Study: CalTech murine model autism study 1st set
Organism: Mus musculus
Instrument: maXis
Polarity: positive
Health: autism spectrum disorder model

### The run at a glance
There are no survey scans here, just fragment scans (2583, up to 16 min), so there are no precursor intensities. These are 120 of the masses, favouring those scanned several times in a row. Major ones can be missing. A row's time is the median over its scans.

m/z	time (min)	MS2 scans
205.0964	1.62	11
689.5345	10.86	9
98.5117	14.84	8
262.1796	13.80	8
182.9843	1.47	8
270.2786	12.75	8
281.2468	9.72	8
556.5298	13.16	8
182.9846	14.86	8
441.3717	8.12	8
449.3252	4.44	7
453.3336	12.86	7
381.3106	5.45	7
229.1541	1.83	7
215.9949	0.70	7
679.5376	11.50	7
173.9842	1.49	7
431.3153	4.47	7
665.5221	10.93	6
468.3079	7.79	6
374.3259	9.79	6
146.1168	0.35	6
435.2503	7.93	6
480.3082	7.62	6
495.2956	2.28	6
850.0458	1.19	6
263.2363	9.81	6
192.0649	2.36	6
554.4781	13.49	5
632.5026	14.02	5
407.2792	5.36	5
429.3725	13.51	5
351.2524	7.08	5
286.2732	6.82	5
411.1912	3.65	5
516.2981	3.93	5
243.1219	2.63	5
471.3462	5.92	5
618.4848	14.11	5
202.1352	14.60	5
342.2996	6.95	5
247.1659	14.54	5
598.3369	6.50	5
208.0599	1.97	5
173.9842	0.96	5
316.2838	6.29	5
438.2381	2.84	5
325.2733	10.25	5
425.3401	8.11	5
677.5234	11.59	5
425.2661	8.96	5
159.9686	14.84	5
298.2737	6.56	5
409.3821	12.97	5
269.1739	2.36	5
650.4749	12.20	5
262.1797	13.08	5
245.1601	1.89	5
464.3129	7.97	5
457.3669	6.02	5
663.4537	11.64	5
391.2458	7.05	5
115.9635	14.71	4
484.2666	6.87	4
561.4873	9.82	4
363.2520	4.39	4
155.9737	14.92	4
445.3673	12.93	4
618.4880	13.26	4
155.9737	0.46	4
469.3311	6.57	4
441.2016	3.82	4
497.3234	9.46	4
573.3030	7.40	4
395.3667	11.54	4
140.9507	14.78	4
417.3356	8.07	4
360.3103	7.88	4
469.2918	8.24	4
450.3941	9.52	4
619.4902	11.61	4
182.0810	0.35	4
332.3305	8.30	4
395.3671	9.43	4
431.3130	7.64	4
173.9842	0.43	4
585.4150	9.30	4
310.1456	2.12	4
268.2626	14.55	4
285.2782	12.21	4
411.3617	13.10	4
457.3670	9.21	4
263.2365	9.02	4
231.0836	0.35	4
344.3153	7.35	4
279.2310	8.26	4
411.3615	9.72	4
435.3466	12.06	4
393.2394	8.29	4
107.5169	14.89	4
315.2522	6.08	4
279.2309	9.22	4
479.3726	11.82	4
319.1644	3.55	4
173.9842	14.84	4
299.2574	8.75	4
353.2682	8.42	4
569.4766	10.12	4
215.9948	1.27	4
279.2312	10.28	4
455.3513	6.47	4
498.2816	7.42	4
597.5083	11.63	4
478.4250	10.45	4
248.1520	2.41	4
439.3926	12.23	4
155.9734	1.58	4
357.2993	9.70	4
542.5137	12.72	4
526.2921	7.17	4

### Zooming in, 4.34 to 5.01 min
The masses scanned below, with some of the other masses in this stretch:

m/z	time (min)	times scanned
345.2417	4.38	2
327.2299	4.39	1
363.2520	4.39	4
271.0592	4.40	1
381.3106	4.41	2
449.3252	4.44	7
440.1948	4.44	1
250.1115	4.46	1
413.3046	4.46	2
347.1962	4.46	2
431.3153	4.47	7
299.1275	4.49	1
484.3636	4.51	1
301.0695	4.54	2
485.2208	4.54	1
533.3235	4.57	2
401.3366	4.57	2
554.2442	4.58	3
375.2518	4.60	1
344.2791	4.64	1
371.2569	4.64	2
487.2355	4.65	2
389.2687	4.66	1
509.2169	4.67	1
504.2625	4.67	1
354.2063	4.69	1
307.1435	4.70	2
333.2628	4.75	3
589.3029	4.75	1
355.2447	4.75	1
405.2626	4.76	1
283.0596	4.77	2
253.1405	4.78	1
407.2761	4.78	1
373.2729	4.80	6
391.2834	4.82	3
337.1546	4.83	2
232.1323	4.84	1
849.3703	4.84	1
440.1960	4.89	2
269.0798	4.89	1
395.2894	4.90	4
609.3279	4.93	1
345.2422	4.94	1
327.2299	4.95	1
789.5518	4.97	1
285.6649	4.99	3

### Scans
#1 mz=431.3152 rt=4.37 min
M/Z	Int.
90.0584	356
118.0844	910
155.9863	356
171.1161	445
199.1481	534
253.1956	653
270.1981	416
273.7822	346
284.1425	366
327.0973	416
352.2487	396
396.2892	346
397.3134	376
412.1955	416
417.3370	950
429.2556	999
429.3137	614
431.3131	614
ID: Best ion formula, uncertain: C27H43O4+. Some main peaks are unassigned, so the spectrum may be mixed.

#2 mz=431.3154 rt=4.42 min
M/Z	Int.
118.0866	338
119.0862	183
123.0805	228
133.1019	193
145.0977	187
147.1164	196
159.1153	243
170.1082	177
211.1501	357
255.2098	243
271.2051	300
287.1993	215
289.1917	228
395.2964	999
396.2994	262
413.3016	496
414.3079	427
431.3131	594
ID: Best ion formula, uncertain: C27H43O4+.

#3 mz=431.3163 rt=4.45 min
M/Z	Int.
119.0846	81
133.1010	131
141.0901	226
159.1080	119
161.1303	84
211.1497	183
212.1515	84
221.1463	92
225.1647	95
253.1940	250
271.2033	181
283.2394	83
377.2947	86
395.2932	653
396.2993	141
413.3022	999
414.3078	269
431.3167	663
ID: Small ions: 141.0901 C8H13O2+, 133.1010 C10H13+, 119.0846 C9H11+. Formula: undetermined. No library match.

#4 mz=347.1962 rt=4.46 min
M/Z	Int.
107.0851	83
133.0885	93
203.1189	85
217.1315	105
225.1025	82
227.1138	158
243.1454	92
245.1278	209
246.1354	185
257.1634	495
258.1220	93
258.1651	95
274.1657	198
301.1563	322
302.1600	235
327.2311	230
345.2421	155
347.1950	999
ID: Best ion formula, uncertain: C19H27N2O4+. A better scan would help confirm this.

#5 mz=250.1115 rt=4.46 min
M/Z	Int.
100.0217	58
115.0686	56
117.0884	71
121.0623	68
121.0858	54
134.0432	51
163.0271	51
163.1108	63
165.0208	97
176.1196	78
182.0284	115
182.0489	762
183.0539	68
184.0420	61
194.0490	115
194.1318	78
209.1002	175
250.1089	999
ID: Mass differences fit C4H8 to 194.0490, C5H8 to 182.0489. Small ions: 121.0858 C5H13O3+. Formula: undetermined. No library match.

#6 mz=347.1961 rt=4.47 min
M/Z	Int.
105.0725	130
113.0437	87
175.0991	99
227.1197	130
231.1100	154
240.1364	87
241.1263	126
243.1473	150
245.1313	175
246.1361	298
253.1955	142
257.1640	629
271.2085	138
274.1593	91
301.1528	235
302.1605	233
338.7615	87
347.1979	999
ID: Mass differences fit C2H6O to 301.1528. Formula: undetermined. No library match.

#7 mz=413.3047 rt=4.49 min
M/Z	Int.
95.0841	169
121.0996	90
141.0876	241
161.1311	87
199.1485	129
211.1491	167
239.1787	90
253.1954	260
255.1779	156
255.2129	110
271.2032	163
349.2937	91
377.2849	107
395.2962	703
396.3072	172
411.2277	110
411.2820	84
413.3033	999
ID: Best ion formula, uncertain: C27H41O3+.

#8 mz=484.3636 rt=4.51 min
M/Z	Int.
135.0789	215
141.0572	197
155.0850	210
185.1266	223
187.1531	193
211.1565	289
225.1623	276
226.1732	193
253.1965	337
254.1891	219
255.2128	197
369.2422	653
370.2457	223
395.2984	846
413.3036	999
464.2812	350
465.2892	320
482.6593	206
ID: Best ion formula, uncertain: C27H50NO6+. A better scan would help confirm this.

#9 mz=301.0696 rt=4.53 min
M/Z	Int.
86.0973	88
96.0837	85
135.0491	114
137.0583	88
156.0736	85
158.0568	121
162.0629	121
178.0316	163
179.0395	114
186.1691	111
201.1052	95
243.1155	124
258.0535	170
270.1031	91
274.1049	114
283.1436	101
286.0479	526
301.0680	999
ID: Formula: undetermined. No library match.

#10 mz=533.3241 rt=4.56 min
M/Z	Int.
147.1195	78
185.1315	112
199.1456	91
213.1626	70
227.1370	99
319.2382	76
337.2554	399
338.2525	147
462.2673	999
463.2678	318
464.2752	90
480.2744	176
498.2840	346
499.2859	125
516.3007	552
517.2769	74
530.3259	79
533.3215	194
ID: Composition C26H49N2O7S+; not identified further.

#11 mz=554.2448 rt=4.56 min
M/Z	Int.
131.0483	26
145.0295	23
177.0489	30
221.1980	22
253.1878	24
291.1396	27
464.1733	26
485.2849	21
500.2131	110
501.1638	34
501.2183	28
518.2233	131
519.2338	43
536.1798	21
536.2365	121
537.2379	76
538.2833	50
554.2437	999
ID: Mass differences fit 2 H2O to 518.2233, 3 H2O to 500.2131. Formula: undetermined. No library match.

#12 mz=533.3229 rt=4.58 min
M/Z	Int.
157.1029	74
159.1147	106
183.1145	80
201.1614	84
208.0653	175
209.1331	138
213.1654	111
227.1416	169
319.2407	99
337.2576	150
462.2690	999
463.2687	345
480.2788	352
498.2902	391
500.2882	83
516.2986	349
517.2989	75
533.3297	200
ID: Composition C26H49N2O7S+; not identified further. A better scan would help confirm this.

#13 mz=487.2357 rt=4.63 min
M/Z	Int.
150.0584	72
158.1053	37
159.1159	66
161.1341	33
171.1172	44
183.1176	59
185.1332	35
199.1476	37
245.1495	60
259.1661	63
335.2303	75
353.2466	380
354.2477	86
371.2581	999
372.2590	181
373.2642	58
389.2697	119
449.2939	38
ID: Composition C24H39O8S+; not identified further. Another ion of the same compound would help confirm this.

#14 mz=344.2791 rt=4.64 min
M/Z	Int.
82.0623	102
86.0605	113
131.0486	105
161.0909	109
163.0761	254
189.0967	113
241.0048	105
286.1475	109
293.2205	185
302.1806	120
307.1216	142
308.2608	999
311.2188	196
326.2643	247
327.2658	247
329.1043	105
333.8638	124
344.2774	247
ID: Best ion formula, uncertain: C19H38NO4+.

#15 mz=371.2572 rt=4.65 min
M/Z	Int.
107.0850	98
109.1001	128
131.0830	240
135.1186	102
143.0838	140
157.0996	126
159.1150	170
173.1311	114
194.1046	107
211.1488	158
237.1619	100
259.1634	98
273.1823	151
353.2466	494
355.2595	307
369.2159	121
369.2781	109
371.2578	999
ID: Composition C24H35O3+; not identified further.

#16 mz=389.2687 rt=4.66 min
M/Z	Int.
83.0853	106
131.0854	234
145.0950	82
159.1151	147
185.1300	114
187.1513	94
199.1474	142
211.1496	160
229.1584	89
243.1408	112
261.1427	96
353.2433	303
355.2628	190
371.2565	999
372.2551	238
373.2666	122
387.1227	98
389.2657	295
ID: Best ion formula, uncertain: C24H37O4+. Likely class: Steroids and steroid derivatives.
Structure candidates for C24H36O4 [M+H]+, most likely first: 3,12-Diketocholanic acid, CC(CCC(=O)O)C1CCC2C3CCC4CC(=O)CCC4(C)C3CC(=O)C12C, p=25% | 3beta-Hydroxy-11-oxo-5beta-chol-8-en-24-oic Acid, CC(CCC(=O)O)C1CCC2C3=C(C(=O)CC21C)C1(C)CCC(O)CC1CC3, p=7% | 3alpha-Hydroxy-15-oxo-5beta-chol-8-en-24-oic Acid, CC(CCC(=O)O)C1CC(=O)C2C3=C(CCC21C)C1(C)CCC(O)CC1CC3, p=4% | none of these, p=64%
Peak assignments: 83.0853: C6H11+ | 131.0854: C10H11+ | 199.1474: C15H19+ | 229.1584: C16H21O+ | 371.2565: C24H35O3+ | 389.2657: precursor

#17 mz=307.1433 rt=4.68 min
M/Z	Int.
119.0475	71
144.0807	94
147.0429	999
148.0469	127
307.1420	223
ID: [M+H]+ of C19H18N2O2; best candidate, uncertain: O=C(C=Cc1ccc(O)cc1)NCCc1c[nH]c2ccccc12. Likely class: Indoles and derivatives.
Structure candidates for C19H18N2O2 [M+H]+, most likely first: O=C(C=Cc1ccc(O)cc1)NCCc1c[nH]c2ccccc12, p=57% | O=C(C=Cc1ccc(O)cc1)NCCc1cc2ccccc2[nH]1, p=3% | none of these, p=40%
Peak assignments: 144.0807: C10H10N+ | 147.0429: C9H7O2+ | 307.1420: precursor

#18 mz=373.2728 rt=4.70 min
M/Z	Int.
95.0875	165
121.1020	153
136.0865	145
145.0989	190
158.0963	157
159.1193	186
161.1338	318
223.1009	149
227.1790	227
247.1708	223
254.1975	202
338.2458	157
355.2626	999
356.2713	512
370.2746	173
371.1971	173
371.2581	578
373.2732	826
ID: Composition C24H37O3+; not identified further.

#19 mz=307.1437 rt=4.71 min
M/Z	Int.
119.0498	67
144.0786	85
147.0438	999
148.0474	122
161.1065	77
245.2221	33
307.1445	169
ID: Candidate ion formulas, none certain: C19H19N2O2+ 0.96. Top candidate: [M+H]+ of C19H18N2O2. If C19H19N2O2+: fragments: 161.1065 C10H13N2+, 147.0438 C9H7O2+. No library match.

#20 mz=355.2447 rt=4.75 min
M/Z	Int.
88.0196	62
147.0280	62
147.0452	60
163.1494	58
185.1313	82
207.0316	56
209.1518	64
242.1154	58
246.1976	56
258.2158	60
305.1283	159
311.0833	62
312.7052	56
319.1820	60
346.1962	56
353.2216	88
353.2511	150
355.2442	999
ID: Composition C18H36NaO5+; not identified further. Another ion of the same compound would help confirm this.

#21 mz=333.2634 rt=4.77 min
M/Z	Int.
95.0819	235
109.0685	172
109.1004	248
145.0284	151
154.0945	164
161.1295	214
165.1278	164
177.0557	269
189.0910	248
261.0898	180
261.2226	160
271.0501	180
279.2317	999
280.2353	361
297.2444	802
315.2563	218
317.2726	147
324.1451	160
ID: Composition C18H37O5+; not identified further.

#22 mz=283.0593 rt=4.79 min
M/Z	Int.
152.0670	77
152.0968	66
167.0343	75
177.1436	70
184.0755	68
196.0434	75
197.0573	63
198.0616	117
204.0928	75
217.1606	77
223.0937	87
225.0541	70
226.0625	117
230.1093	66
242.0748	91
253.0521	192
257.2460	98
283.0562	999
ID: Formula: undetermined. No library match.

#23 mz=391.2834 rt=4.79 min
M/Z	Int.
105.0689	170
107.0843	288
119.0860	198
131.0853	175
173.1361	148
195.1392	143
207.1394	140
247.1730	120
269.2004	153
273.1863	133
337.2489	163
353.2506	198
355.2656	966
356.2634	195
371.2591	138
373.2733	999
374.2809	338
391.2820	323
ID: Composition C24H39O4+; not identified further.

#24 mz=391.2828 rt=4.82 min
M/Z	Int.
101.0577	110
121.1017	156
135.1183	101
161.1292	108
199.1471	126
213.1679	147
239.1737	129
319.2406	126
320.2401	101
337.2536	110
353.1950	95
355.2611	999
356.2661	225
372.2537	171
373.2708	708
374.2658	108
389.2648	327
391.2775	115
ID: Composition C24H39O4+; not identified further.

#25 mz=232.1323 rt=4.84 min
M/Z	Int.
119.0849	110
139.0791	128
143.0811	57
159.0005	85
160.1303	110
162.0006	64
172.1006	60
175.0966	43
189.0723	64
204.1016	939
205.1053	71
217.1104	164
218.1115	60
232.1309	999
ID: Best ion formula, uncertain: C14H18NO2+. This spectrum alone may not be enough to confirm it.
Peak assignments: 119.0849: C9H11+ | 204.1016: C12H14NO2+ | 232.1309: precursor

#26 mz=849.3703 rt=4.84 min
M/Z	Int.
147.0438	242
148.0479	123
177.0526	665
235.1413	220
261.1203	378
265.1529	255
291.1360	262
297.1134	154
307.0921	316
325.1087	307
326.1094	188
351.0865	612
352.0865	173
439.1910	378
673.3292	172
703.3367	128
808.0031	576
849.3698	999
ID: Likely formula C47H52N4O11 ([M+H]+, ion C47H53N4O11+).
Peak assignments: 147.0438: C9H7O2+ | 177.0526: C8H7N3O2+• | 265.1529: C14H21N2O3+ | 291.1360: C20H19O2+ | 297.1134: C21H15NO+• | 307.0921: C14H15N2O6+ | 325.1087: C22H15NO2+• | 326.1094: C14H18N2O7+• | 351.0865: C21H11N4O2+ | 703.3367: C43H47N2O7+ | 849.3698: precursor

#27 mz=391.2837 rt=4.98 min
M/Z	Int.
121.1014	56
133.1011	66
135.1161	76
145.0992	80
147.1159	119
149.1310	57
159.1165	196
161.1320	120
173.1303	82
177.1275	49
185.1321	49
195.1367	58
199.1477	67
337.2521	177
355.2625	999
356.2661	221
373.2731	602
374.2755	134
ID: [M+H-H2O]+ of C24H40O5; probably cholic acid, CC(CCC(=O)O)C1CCC2C3C(O)CC4CC(O)CCC4(C)C3CC(O)C12C or a near isomer. Likely class: Steroids and steroid derivatives.
Structure candidates, most likely first: cholic acid, CC(CCC(=O)O)C1CCC2C3C(O)CC4CC(O)CCC4(C)C3CC(O)C12C as [M+H-H2O]+, p=18% | CC(CCC(=O)O)C1CCC2C3CCC4CC(O)CCC4(C)C34OC4CC12C as [M+H]+, p=4% | 3beta-Hydroxy-11-oxo-5beta-cholan-24-oic Acid, CC(CCC(=O)O)C1CCC2C3CCC4CC(O)CCC4(C)C3C(=O)CC12C as [M+H]+, p=4% | CC(CCC(=O)O)C1CCC2C3C(O)CC4CC(O)CCC4(C)C3C(O)CC12C as [M+H-H2O]+, p=4% | 3alpha,12alpha,15alpha-Trihydroxy-5beta-cholan-24-oic Acid, CC(CCC(=O)O)C1CC(O)C2C3CCC4CC(O)CCC4(C)C3CC(O)C12C as [M+H-H2O]+, p=4% | none of these, p=66%
Peak assignments: 121.1014: C9H13+ | 133.1011: C10H13+ | 135.1161: C10H15+ | 147.1159: C11H15+ | 149.1310: C11H17+ | 159.1165: C12H15+ | 161.1320: C12H17+ | 177.1275: C12H17O+ | 185.1321: C14H17+ | 195.1367: C12H19O2+ | 199.1477: C15H19+ | 337.2521: C24H33O+ | 355.2625: C24H35O2+ | 373.2731: C24H37O3+

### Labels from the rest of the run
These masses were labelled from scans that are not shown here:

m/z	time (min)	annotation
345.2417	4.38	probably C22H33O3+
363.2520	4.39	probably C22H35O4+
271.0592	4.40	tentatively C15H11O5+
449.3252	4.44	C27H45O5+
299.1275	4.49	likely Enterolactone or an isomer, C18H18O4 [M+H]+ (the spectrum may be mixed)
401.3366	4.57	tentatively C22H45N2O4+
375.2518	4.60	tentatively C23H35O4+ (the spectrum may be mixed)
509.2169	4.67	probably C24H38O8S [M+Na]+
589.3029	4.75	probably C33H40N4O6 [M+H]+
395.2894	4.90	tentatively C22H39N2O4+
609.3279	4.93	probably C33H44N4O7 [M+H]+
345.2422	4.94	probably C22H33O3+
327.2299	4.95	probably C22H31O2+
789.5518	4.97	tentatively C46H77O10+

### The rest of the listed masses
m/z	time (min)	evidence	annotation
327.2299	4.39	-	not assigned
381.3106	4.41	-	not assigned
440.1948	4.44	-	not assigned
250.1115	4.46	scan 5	not assigned
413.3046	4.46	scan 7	tentatively C27H41O3+
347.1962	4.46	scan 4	tentatively C19H27N2O4+
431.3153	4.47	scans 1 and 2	tentatively C27H43O4+ (the spectrum may be mixed)
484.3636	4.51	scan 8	tentatively C27H50NO6+
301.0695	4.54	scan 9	not assigned
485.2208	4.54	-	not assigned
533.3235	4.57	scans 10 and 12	probably C26H49N2O7S+
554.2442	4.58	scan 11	not assigned
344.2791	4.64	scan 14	tentatively C19H38NO4+
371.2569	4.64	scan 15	probably C24H35O3+
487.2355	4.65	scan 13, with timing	probably [M+H]+ of the molecule that gives 509.2169 (C24H38O8S)
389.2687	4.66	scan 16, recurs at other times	tentatively C24H37O4+ (perhaps background, or a peak's tail)
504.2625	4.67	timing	probably [M+NH4]+ of the molecule that gives 509.2169 (C24H38O8S)
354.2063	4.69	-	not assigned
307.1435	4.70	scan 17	tentatively O=C(C=Cc1ccc(O)cc1)NCCc1c[nH]c2ccccc12, C19H18N2O2 [M+H]+
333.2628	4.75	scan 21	probably C18H37O5+
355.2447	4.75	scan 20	probably C18H36NaO5+
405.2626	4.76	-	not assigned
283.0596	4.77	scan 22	not assigned
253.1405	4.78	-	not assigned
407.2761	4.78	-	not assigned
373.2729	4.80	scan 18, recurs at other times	probably C24H37O3+ (perhaps background, or a peak's tail)
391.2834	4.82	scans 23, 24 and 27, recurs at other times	likely cholic acid or an isomer, C24H40O5 [M+H-H2O]+ (perhaps background, or a peak's tail)
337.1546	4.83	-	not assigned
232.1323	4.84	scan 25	tentatively C14H18NO2+
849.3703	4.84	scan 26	probably C47H52N4O11 [M+H]+
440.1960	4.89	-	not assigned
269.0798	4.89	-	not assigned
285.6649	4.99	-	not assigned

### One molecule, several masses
- At 4.67 min, 3 masses probably come from one molecule, C24H38O8S: 509.2169 [M+Na]+, 487.2355 [M+H]+ and 504.2625 [M+NH4]+.